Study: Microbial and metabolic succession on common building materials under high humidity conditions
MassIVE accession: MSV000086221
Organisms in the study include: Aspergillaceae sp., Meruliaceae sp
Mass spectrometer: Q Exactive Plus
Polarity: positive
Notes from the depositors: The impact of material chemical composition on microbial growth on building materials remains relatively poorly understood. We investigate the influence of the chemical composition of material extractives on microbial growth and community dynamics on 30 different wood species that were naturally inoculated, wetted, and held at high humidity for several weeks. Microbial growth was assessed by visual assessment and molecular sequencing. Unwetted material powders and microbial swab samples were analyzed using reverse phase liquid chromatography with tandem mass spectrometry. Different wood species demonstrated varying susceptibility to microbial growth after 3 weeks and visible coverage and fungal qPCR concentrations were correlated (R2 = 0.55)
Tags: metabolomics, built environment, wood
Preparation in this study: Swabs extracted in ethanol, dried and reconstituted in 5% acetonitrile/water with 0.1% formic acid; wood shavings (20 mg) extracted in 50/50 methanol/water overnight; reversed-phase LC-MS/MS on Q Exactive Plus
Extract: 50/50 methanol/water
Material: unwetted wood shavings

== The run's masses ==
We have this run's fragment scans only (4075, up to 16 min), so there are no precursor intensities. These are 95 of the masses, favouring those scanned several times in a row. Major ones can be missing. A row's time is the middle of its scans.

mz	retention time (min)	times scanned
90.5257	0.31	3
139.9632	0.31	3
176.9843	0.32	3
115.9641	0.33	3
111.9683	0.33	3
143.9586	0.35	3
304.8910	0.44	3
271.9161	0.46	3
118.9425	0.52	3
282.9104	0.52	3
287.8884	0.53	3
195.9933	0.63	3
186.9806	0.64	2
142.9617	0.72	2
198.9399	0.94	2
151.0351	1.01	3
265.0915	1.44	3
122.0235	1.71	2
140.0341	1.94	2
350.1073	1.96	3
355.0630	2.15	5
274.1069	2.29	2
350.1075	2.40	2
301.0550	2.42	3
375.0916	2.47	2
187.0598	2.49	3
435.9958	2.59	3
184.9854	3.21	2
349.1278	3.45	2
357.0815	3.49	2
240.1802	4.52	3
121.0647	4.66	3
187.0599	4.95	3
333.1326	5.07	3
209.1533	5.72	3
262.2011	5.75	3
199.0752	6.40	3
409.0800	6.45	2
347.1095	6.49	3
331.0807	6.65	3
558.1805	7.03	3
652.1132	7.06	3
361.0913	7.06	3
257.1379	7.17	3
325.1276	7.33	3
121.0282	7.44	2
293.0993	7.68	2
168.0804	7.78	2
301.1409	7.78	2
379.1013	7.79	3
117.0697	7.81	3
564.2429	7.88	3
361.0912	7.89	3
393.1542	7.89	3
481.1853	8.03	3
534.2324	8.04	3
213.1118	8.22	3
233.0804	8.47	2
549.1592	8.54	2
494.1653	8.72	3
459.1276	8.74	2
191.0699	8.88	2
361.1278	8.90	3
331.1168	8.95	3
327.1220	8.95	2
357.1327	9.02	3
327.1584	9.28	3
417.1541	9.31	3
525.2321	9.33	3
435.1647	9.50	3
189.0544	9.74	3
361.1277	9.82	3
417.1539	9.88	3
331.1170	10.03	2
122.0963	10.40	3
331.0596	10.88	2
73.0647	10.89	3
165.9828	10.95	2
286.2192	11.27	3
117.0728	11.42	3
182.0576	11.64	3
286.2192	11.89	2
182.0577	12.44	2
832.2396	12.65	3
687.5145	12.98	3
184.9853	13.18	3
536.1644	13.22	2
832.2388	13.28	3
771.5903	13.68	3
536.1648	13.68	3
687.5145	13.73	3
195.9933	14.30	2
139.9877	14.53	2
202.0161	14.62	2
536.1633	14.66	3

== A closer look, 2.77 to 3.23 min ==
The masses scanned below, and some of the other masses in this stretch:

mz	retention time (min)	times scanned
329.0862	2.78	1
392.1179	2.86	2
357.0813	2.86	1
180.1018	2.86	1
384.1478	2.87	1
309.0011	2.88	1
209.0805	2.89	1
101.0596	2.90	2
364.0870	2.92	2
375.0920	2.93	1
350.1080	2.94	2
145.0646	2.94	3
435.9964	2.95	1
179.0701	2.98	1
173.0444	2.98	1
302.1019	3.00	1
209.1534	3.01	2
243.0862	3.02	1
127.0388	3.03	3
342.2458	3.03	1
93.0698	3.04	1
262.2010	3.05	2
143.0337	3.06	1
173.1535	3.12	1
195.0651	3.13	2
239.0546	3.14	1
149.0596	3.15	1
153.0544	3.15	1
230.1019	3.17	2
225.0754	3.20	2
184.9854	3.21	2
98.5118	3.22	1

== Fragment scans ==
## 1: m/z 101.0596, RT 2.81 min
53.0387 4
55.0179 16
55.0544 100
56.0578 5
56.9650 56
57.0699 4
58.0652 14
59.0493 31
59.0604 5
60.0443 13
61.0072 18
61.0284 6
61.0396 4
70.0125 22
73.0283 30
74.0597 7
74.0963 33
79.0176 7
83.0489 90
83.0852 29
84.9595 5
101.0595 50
The ion is C5H9O2+. Possibly formed in the source.
Annotated peaks: 101.0595 precursor; 83.0489 C5H7O+; 73.0283 C3H5O2+; 61.0284 C2H5O2+; 59.0493 C3H7O+; 57.0699 C4H9+; 55.0544 C4H7+; 55.0179 C3H3O+; 53.0387 C4H5+

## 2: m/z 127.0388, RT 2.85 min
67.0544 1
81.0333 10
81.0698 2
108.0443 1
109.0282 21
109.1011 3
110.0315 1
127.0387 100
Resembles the [M+H-H2O]+ spectrum of 3,4-dihydroxyphenylglycol (OCC(O)c1ccc(O)c(O)c1, m/z 153.0546); the precursor differs by -C2H2. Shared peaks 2, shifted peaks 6. Ion formula C6H7O3+. Treat the relationship as a lead only.
Annotated peaks: 127.0387 precursor; 109.0282 C6H5O2+; 81.0333 C5H5O+

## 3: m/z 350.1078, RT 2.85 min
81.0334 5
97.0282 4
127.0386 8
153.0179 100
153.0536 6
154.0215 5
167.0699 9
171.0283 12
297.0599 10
The ion is C13H20NO10+. Likely class: Benzene and substituted derivatives.
Annotated peaks: 297.0599 C13H13O8+; 171.0283 C7H7O5+; 167.0699 C9H11O3+; 153.0536 C8H9O3+; 153.0179 C7H5O4+; 127.0386 C6H7O3+; 97.0282 C5H5O2+; 81.0334 C5H5O+

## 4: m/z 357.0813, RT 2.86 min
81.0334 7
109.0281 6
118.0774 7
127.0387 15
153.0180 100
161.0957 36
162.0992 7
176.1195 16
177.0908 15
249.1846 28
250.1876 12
Best ion formula, uncertain: C15H17O10+.
Annotated peaks: 177.0908 C11H13O2+; 161.0957 C11H13O+; 153.0180 C7H5O4+; 127.0387 C6H7O3+; 109.0281 C6H5O2+; 81.0334 C5H5O+

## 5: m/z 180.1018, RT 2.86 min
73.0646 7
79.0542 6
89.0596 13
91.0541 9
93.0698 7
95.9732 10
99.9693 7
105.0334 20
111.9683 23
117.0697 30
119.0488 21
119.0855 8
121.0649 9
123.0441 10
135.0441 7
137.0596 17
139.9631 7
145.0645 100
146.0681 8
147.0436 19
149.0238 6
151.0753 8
The ion is C10H14NO2+.
Possible structures for C10H13NO2 [M+H]+ (probability): Salsolinol, CC1NCCc2cc(O)c(O)cc21: 16%; not listed: 84%
Annotated peaks: 151.0753 C9H11O2+; 145.0645 C10H9O+; 137.0596 C8H9O2+; 135.0441 C8H7O2+; 123.0441 C7H7O2+; 121.0649 C8H9O+; 119.0855 C9H11+; 119.0488 C8H7O+; 117.0697 C9H9+; 105.0334 C7H5O+; 93.0698 C7H9+; 91.0541 C7H7+; 79.0542 C6H7+; 73.0646 C4H9O+

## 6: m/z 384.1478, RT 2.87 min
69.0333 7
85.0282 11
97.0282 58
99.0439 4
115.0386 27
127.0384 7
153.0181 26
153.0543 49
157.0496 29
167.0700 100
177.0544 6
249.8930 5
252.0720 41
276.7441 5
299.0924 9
The ion is C14H26NO11+.
Annotated peaks: 252.0720 C8H14NO8+; 177.0544 C10H9O3+; 167.0700 C9H11O3+; 157.0496 C7H9O4+; 153.0543 C8H9O3+; 153.0181 C7H5O4+; 127.0384 C6H7O3+; 115.0386 C5H7O3+; 99.0439 C5H7O2+; 97.0282 C5H5O2+; 85.0282 C4H5O2+; 69.0333 C4H5O+

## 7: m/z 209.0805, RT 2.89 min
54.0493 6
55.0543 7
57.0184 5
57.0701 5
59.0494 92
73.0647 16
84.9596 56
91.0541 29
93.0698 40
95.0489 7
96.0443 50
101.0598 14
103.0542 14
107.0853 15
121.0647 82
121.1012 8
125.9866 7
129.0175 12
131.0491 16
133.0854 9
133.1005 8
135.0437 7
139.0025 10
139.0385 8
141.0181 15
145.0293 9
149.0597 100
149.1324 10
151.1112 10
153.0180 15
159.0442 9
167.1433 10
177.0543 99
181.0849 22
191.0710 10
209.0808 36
The ion is C11H13O4+.
Annotated peaks: 209.0808 precursor; 191.0710 C11H11O3+; 181.0849 C10H13O3+; 177.0543 C10H9O3+; 159.0442 C10H7O2+; 153.0180 C7H5O4+; 149.0597 C9H9O2+; 141.0181 C6H5O4+; 139.0385 C7H7O3+; 135.0437 C8H7O2+; 131.0491 C9H7O+; 129.0175 C5H5O4+; 121.1012 C9H13+; 121.0647 C8H9O+; 107.0853 C8H11+; 103.0542 C8H7+; 101.0598 C5H9O2+; 95.0489 C6H7O+; 93.0698 C7H9+; 91.0541 C7H7+; 73.0647 C4H9O+; 59.0494 C3H7O+; 57.0701 C4H9+; 55.0543 C4H7+

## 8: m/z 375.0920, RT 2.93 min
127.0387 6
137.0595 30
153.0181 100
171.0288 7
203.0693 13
Likely formula C15H18O11 ([M+H]+, ion C15H19O11+).
Annotated peaks: 203.0693 C12H11O3+; 171.0288 C7H7O5+; 153.0181 C7H5O4+; 137.0595 C8H9O2+; 127.0387 C6H7O3+

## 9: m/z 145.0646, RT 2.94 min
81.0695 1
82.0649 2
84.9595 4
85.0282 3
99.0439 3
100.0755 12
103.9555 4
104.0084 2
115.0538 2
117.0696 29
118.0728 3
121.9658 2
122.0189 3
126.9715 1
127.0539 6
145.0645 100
The ion is C10H9O+. Another ion of the same compound would help confirm this.
Annotated peaks: 145.0645 precursor; 127.0539 C10H7+; 117.0696 C9H9+; 115.0538 C9H7+

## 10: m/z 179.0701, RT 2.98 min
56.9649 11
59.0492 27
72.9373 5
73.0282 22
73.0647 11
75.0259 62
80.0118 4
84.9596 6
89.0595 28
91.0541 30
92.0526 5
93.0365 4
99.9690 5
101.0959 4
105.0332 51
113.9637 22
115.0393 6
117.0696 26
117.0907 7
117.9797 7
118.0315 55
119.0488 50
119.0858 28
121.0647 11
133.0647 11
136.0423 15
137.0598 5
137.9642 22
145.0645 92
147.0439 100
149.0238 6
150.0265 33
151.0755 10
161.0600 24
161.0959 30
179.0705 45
Likely formula C10H10O3 ([M+H]+, ion C10H11O3+).
Annotated peaks: 179.0705 precursor; 161.0600 C10H9O2+; 151.0755 C9H11O2+; 149.0238 C8H5O3+; 147.0439 C9H7O2+; 137.0598 C8H9O2+; 133.0647 C9H9O+; 121.0647 C8H9O+; 119.0488 C8H7O+; 117.0696 C9H9+; 115.0393 C5H7O3+; 105.0332 C7H5O+; 91.0541 C7H7+; 73.0282 C3H5O2+; 59.0492 C3H7O+

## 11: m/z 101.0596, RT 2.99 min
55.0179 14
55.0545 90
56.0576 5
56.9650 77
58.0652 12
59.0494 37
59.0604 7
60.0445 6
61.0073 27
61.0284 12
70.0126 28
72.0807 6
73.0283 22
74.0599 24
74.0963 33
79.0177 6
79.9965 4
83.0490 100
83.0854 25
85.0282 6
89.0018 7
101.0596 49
The ion is C5H9O2+. Possibly formed in the source.
Annotated peaks: 101.0596 precursor; 85.0282 C4H5O2+; 83.0490 C5H7O+; 73.0283 C3H5O2+; 61.0284 C2H5O2+; 59.0494 C3H7O+; 55.0545 C4H7+; 55.0179 C3H3O+

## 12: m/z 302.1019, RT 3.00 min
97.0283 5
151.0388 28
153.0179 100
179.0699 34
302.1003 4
Best ion formula, uncertain: C16H16NO5+. Another ion of the same compound would help confirm this.
Annotated peaks: 302.1003 precursor; 179.0699 C10H11O3+; 153.0179 C7H5O4+; 151.0388 C8H7O3+; 97.0283 C5H5O2+

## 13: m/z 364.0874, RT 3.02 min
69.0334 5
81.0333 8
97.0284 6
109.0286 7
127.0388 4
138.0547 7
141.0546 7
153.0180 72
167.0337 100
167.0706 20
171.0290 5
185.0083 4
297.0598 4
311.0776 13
Formula candidates: C13H18NO11+, score 0.66. If C13H18NO11+: fragments: 185.0083 C7H5O6+, 171.0290 C7H7O5+, 167.0706 C9H11O3+, 167.0337 C8H7O4+, 153.0180 C7H5O4+, 141.0546 C7H9O3+, 138.0547 C7H8NO2+, 127.0388 C6H7O3+, 109.0286 C6H5O2+, 97.0284 C5H5O2+, 81.0333 C5H5O+, 69.0334 C4H5O+.

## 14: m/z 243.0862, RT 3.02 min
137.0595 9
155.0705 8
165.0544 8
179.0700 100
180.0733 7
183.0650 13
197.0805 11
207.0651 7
Likely formula C11H14O6 ([M+H]+, ion C11H15O6+).
Annotated peaks: 207.0651 C11H11O4+; 197.0805 C10H13O4+; 183.0650 C9H11O4+; 179.0700 C10H11O3+; 165.0544 C9H9O3+; 155.0705 C8H11O3+; 137.0595 C8H9O2+

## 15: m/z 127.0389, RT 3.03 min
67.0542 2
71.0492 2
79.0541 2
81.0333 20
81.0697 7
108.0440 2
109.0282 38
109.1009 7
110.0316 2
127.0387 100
The ion is C6H7O3+.
Annotated peaks: 127.0387 precursor; 109.0282 C6H5O2+; 81.0333 C5H5O+; 71.0492 C4H7O+

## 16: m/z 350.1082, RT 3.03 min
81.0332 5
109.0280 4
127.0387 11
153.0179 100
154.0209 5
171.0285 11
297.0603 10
The ion is C13H20NO10+. Likely class: Benzene and substituted derivatives.
Annotated peaks: 297.0603 C13H13O8+; 171.0285 C7H7O5+; 153.0179 C7H5O4+; 127.0387 C6H7O3+; 109.0280 C6H5O2+; 81.0332 C5H5O+

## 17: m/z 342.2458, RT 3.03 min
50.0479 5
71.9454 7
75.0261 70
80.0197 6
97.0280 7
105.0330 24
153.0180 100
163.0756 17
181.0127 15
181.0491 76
By mass alone: 105.0330 C7H5O+, 97.0280 C5H5O2+.

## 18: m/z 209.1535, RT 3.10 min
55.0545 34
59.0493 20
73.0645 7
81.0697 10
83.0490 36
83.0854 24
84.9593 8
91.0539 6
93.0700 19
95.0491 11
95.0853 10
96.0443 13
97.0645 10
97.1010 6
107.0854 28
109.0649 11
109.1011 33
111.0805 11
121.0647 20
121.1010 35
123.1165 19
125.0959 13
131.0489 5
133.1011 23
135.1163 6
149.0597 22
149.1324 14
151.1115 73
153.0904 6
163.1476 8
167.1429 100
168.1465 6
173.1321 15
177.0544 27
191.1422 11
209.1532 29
The ion is C13H21O2+.
Annotated peaks: 209.1532 precursor; 191.1422 C13H19O+; 173.1321 C13H17+; 167.1429 C11H19O+; 163.1476 C12H19+; 153.0904 C9H13O2+; 151.1115 C10H15O+; 149.1324 C11H17+; 135.1163 C10H15+; 133.1011 C10H13+; 125.0959 C8H13O+; 123.1165 C9H15+; 121.1010 C9H13+; 121.0647 C8H9O+; 111.0805 C7H11O+; 109.1011 C8H13+; 109.0649 C7H9O+; 107.0854 C8H11+; 97.1010 C7H13+; 97.0645 C6H9O+; 95.0853 C7H11+; 95.0491 C6H7O+; 93.0700 C7H9+; 91.0539 C7H7+; 83.0854 C6H11+; 83.0490 C5H7O+; 81.0697 C6H9+; 73.0645 C4H9O+; 59.0493 C3H7O+; 55.0545 C4H7+

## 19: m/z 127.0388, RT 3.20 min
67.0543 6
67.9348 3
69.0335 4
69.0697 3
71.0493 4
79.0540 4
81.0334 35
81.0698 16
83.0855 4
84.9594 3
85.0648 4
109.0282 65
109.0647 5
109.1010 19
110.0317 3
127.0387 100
The ion is C6H7O3+. Possibly formed in the source.
Annotated peaks: 127.0387 precursor; 109.0282 C6H5O2+; 81.0334 C5H5O+; 71.0493 C4H7O+; 69.0335 C4H5O+

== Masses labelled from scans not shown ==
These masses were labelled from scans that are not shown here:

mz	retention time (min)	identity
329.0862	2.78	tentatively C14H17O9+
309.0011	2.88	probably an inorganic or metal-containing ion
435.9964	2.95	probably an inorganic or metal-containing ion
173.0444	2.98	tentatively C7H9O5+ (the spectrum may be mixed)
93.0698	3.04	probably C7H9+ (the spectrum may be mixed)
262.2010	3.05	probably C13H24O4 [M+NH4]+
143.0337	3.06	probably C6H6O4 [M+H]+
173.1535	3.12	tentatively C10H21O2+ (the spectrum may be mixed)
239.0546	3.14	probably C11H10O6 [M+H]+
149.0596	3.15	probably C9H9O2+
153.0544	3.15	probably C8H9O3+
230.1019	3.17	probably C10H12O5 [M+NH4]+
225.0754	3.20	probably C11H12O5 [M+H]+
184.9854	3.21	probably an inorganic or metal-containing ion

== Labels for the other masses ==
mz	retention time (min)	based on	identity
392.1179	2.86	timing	probably [M+NH4]+ of the molecule that gives 375.0920 (C15H18O11)
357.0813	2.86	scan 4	tentatively C15H17O10+
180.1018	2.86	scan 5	C10H14NO2+
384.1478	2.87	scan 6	C14H26NO11+
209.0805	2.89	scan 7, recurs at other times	C11H13O4+ (perhaps background, or a peak's tail)
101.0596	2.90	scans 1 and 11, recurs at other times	C5H9O2+ (perhaps background, or a peak's tail)
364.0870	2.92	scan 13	unlabelled
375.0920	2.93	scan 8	probably C15H18O11 [M+H]+
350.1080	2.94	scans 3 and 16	C13H20NO10+
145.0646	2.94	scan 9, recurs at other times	probably C10H9O+ (perhaps background, or a peak's tail)
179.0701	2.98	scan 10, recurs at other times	probably C10H10O3 [M+H]+ (perhaps background, or a peak's tail)
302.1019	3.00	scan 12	tentatively C16H16NO5+
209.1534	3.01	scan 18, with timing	probably [M+H-2H2O]+ of the molecule that gives 262.2010 (C13H24O4)
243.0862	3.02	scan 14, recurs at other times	probably C11H14O6 [M+H]+ (perhaps background, or a peak's tail)
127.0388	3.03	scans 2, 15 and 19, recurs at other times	C6H7O3+ (perhaps background, or a peak's tail)
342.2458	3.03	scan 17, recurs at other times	unlabelled (perhaps background, or a peak's tail)
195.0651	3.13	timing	probably [M+H-H2O]+ of the molecule that gives 230.1019 (C10H12O5)
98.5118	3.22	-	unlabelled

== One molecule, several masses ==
- At 2.93 min, 2 masses probably come from one molecule, C15H18O11: 375.0920 [M+H]+ and 392.1179 [M+NH4]+.
- At 3.05 min, 2 masses probably come from one molecule, C13H24O4: 262.2010 [M+NH4]+ and 209.1534 [M+H-2H2O]+.
- At 3.17 min, 2 masses probably come from one molecule, C10H12O5: 230.1019 [M+NH4]+ and 195.0651 [M+H-H2O]+.